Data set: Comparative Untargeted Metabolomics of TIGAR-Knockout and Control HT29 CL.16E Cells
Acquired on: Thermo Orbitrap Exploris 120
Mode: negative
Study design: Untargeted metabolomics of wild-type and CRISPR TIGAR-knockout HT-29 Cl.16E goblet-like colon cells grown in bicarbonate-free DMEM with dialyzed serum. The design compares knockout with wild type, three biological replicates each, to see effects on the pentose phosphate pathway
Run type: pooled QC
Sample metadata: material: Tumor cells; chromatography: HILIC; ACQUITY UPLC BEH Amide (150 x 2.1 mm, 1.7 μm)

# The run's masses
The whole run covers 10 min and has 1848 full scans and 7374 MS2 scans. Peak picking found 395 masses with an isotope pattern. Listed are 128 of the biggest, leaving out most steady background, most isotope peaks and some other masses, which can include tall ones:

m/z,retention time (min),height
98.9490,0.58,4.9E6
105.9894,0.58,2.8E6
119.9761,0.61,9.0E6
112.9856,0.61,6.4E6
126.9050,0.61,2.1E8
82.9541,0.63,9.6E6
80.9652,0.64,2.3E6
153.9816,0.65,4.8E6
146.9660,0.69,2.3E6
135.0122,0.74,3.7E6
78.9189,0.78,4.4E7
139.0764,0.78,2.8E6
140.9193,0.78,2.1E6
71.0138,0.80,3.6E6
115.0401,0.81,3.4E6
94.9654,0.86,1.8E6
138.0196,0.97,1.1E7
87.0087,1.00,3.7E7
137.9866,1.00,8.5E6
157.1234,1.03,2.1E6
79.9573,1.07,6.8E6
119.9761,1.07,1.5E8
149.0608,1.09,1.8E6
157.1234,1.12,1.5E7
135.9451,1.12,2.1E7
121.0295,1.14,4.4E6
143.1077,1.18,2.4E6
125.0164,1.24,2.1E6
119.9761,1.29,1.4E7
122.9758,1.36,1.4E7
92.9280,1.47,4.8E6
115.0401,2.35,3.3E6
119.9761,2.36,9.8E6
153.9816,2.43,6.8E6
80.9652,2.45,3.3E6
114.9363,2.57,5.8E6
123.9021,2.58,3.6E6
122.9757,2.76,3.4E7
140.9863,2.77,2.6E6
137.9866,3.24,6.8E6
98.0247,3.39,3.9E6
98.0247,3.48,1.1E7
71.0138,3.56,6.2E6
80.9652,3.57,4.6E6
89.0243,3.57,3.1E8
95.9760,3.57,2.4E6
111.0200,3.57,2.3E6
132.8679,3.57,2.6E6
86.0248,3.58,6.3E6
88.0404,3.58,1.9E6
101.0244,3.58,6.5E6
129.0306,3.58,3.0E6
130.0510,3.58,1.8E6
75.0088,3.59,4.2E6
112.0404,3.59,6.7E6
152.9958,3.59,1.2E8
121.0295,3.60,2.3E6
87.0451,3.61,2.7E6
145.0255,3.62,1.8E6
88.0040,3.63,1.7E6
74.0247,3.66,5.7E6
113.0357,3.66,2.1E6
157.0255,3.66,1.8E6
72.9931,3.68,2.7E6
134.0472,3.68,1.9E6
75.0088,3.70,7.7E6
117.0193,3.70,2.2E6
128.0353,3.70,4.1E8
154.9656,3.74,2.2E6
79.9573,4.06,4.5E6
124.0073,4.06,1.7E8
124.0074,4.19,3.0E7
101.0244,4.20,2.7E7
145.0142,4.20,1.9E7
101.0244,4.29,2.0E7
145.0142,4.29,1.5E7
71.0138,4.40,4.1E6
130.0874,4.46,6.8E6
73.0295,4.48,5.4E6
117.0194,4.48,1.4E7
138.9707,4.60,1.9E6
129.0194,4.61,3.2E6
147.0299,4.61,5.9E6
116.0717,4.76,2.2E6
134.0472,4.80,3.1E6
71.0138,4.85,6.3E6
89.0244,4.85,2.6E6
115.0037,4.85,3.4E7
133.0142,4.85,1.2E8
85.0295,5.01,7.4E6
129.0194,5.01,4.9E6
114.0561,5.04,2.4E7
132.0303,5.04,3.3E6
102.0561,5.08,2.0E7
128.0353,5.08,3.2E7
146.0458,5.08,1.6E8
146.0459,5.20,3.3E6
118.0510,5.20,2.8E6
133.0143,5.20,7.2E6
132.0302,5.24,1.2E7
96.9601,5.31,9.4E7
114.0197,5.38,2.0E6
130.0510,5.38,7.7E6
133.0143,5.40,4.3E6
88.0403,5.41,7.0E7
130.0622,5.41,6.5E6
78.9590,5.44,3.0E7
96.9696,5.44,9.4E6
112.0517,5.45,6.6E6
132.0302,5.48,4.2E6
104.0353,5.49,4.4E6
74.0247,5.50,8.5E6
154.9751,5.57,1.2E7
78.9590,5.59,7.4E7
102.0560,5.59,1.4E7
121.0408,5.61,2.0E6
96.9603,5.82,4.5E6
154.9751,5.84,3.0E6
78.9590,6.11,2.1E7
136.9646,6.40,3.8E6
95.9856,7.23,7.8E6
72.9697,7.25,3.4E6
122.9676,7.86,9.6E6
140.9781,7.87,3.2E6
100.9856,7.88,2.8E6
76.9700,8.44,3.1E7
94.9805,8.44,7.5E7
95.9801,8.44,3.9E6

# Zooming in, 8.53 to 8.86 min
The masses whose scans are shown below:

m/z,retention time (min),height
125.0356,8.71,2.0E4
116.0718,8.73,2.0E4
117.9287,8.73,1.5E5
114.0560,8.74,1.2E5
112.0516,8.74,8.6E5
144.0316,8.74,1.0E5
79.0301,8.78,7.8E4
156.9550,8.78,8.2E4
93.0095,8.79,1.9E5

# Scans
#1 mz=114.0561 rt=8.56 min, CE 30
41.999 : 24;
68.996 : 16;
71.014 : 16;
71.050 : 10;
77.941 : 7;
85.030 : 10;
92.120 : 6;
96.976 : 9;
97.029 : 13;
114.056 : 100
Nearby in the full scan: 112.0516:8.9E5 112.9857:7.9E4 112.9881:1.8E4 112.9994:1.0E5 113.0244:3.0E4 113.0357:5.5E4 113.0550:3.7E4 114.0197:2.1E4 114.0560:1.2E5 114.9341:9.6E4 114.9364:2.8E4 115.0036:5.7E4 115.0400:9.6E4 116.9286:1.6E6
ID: Composition C5H8NO2-; not identified further.
Peaks: 114.056 precursor | 97.029 C5H5O2- | 85.030 C4H5O2- | 71.050 C4H7O- | 71.014 C3H3O2- | 41.999 CNO-

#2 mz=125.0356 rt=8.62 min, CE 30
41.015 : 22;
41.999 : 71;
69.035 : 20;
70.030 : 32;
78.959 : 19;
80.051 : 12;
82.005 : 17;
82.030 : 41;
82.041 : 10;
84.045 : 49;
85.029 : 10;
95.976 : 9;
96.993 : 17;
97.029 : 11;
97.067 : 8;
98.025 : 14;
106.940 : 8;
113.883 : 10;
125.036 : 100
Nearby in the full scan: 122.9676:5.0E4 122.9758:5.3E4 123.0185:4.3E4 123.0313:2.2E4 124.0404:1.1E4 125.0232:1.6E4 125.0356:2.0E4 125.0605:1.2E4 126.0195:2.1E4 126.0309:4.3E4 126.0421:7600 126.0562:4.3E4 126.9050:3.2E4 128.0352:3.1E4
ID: Composition C5H5N2O2-; not identified further.
Peaks: 125.036 precursor | 98.025 C4H4NO2- | 85.029 C4H5O2- | 82.030 C4H4NO- | 70.030 C3H4NO- | 69.035 C4H5O- | 41.999 CNO-

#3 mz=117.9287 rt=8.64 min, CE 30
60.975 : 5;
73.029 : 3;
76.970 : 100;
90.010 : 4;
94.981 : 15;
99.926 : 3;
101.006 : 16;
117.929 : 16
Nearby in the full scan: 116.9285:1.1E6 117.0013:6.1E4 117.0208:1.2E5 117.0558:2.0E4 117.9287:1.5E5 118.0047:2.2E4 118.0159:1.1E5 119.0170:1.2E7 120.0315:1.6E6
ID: Reads as inorganic or metal-containing ion. The spectrum may be mixed.

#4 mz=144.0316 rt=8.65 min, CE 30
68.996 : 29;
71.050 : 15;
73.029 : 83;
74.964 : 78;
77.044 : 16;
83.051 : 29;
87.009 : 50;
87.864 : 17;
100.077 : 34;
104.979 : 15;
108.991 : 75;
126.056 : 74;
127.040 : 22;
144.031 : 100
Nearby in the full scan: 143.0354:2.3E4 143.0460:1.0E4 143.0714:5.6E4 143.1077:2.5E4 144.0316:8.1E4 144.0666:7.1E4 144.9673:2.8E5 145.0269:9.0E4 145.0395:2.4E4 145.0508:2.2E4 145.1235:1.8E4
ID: Ion formula probably C6H2N5-. The call may need more than this one scan. Much of the strong signal is not assigned to this ion.

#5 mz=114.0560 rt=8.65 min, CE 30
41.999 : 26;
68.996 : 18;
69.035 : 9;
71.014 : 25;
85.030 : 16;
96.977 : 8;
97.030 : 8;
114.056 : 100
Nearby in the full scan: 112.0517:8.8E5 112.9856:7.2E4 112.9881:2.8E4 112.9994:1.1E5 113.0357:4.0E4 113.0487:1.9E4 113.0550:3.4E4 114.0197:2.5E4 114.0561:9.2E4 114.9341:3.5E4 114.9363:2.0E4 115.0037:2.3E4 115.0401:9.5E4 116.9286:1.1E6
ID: Composition C5H8NO2-; not identified further.
Peaks: 114.056 precursor | 97.030 C5H5O2- | 85.030 C4H5O2- | 71.014 C3H3O2- | 69.035 C4H5O- | 41.999 CNO-

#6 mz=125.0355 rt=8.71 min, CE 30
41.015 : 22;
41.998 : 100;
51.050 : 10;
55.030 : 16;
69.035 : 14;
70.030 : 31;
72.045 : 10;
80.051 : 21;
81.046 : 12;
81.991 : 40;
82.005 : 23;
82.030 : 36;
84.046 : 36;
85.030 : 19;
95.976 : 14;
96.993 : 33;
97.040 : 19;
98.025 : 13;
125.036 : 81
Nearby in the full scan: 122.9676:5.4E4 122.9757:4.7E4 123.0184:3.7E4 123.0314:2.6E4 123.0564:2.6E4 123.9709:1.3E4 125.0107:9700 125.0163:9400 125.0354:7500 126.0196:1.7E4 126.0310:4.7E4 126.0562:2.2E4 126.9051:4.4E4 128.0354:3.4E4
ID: Composition C5H5N2O2-; not identified further.
Peaks: 125.036 precursor | 98.025 C4H4NO2- | 85.030 C4H5O2- | 82.030 C4H4NO- | 81.046 C4H5N2- | 70.030 C3H4NO- | 69.035 C4H5O- | 55.030 C2H3N2- | 41.998 CNO-

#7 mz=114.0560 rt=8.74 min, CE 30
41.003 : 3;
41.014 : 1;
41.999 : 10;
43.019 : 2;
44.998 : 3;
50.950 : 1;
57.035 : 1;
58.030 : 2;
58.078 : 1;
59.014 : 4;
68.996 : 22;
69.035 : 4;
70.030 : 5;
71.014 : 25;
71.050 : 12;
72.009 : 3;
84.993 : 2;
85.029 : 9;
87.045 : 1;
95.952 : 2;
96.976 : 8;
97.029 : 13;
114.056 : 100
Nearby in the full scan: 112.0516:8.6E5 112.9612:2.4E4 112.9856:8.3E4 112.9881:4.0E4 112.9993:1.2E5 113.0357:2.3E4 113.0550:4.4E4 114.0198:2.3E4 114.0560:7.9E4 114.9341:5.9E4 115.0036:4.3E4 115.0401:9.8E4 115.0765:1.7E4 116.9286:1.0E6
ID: Composition C5H8NO2-; not identified further.
Peaks: 114.056 precursor | 97.029 C5H5O2- | 87.045 C4H7O2- | 85.029 C4H5O2- | 72.009 C2H2NO2- | 71.050 C4H7O- | 71.014 C3H3O2- | 70.030 C3H4NO- | 69.035 C4H5O- | 59.014 C2H3O2- | 58.030 C2H4NO- | 57.035 C3H5O- | 44.998 CHO2- | 43.019 C2H3O- | 41.999 CNO- | 41.003 C2HO-

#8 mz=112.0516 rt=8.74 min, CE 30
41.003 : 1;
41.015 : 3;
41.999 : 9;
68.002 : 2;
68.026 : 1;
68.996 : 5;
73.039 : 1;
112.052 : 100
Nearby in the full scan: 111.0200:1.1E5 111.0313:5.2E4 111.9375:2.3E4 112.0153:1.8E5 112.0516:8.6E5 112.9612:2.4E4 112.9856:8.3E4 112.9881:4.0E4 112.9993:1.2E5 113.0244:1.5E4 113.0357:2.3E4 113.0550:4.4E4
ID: C4H6N3O-; most likely C4H7N3O as [M-H]-. No structure assigned.
Candidates for C4H7N3O [M-H]-, with the chance of each: Creatinine, CN1CC(=O)NC1=N 11% | not listed 89%
Peaks: 112.052 precursor | 68.002 C2N2O-• | 41.999 CNO- | 41.003 C2HO-

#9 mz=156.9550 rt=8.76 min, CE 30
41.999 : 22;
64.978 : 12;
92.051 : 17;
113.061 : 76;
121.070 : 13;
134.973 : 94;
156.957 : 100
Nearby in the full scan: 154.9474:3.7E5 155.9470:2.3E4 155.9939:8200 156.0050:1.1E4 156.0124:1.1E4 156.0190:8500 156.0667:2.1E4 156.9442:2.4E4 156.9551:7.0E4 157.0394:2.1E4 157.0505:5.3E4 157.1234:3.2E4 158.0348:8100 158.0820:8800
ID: No formula scored well. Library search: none. The spectrum may be mixed.

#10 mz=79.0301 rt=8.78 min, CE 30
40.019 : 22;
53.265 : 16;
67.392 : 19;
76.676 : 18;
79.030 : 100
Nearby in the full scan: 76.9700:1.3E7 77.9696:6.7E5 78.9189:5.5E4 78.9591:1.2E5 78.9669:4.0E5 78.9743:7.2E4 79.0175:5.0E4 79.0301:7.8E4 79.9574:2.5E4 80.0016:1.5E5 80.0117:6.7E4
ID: Ion formula probably C4H3N2-. This ion alone may not settle the call. The spectrum may be mixed.

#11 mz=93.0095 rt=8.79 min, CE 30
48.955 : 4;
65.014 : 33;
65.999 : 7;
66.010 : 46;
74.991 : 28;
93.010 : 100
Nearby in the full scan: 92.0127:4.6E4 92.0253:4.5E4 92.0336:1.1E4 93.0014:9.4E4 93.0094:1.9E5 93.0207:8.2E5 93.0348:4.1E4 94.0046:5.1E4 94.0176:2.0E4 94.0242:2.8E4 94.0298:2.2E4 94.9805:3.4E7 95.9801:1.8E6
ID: C4HN2O-; most likely C4H2N2O as [M-H]-. No structure assigned. The spectrum may be mixed.

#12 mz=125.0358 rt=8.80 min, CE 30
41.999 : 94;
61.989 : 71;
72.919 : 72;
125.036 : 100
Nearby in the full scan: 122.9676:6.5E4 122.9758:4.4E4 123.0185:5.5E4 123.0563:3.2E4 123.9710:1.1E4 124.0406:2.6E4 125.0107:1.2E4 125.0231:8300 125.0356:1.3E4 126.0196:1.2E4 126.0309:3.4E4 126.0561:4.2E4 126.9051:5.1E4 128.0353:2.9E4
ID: Ion formula probably C5H5N2O2-. The spectrum may be mixed.

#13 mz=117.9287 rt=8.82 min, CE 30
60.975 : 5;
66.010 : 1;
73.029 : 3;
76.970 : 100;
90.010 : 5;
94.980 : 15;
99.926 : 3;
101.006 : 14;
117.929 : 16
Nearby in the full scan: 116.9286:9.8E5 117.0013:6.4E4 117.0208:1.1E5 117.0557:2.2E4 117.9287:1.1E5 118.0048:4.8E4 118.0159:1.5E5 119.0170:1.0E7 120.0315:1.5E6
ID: Reads as inorganic or metal-containing ion. The spectrum may be mixed.

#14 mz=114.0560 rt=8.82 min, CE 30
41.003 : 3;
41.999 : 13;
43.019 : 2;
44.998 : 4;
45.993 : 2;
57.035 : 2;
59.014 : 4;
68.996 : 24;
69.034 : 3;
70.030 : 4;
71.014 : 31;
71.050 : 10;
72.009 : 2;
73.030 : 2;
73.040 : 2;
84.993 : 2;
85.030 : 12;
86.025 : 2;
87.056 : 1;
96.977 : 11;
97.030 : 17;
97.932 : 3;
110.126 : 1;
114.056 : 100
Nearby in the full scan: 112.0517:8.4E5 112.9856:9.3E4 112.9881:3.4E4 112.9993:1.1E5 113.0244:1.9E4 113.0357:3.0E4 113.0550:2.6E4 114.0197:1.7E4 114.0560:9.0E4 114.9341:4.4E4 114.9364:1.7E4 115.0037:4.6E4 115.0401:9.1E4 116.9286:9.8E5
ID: Composition C5H8NO2-; not identified further.
Peaks: 114.056 precursor | 97.030 C5H5O2- | 86.025 C3H4NO2- | 85.030 C4H5O2- | 73.030 C3H5O2- | 72.009 C2H2NO2- | 71.050 C4H7O- | 71.014 C3H3O2- | 70.030 C3H4NO- | 69.034 C4H5O- | 59.014 C2H3O2- | 57.035 C3H5O- | 44.998 CHO2- | 43.019 C2H3O- | 41.999 CNO- | 41.003 C2HO-

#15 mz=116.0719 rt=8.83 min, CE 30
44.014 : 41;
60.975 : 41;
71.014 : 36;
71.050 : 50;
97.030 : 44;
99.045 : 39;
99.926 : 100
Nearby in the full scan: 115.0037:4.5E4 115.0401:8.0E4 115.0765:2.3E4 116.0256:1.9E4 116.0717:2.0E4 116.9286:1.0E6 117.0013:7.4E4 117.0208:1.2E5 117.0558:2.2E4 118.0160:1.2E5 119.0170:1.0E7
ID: Composition C5H10NO2-; not identified further.

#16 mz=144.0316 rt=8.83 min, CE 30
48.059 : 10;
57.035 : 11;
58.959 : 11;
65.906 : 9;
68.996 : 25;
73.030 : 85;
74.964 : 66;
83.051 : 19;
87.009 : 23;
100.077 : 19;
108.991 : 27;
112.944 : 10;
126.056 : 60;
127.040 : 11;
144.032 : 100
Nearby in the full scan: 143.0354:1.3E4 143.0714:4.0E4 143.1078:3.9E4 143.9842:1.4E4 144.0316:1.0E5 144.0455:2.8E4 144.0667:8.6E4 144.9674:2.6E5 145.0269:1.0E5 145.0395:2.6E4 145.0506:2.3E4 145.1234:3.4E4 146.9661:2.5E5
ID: Ion formula probably C6H2N5-. The call may need more than this one scan. Much of the strong signal is not assigned to this ion. The spectrum may be mixed.

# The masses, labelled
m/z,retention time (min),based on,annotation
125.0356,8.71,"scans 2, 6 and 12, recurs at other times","C5H5N2O2- (perhaps background, or a peak's tail)"
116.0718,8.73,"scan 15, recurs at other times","probably C5H10NO2- (perhaps background, or a peak's tail)"
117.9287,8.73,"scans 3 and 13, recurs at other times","probably an inorganic or metal-containing ion (perhaps background, or a peak's tail)"
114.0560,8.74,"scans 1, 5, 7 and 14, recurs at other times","C5H8NO2- (perhaps background, or a peak's tail)"
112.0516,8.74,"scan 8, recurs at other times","probably C4H7N3O [M-H]- (perhaps background, or a peak's tail)"
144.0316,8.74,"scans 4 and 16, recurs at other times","tentatively C6H2N5- (the spectrum may be mixed) (perhaps background, or a peak's tail)"
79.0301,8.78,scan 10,tentatively C4H3N2- (the spectrum may be mixed)
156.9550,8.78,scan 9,no label
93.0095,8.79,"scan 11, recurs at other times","probably C4H2N2O [M-H]- (the spectrum may be mixed) (perhaps background, or a peak's tail)"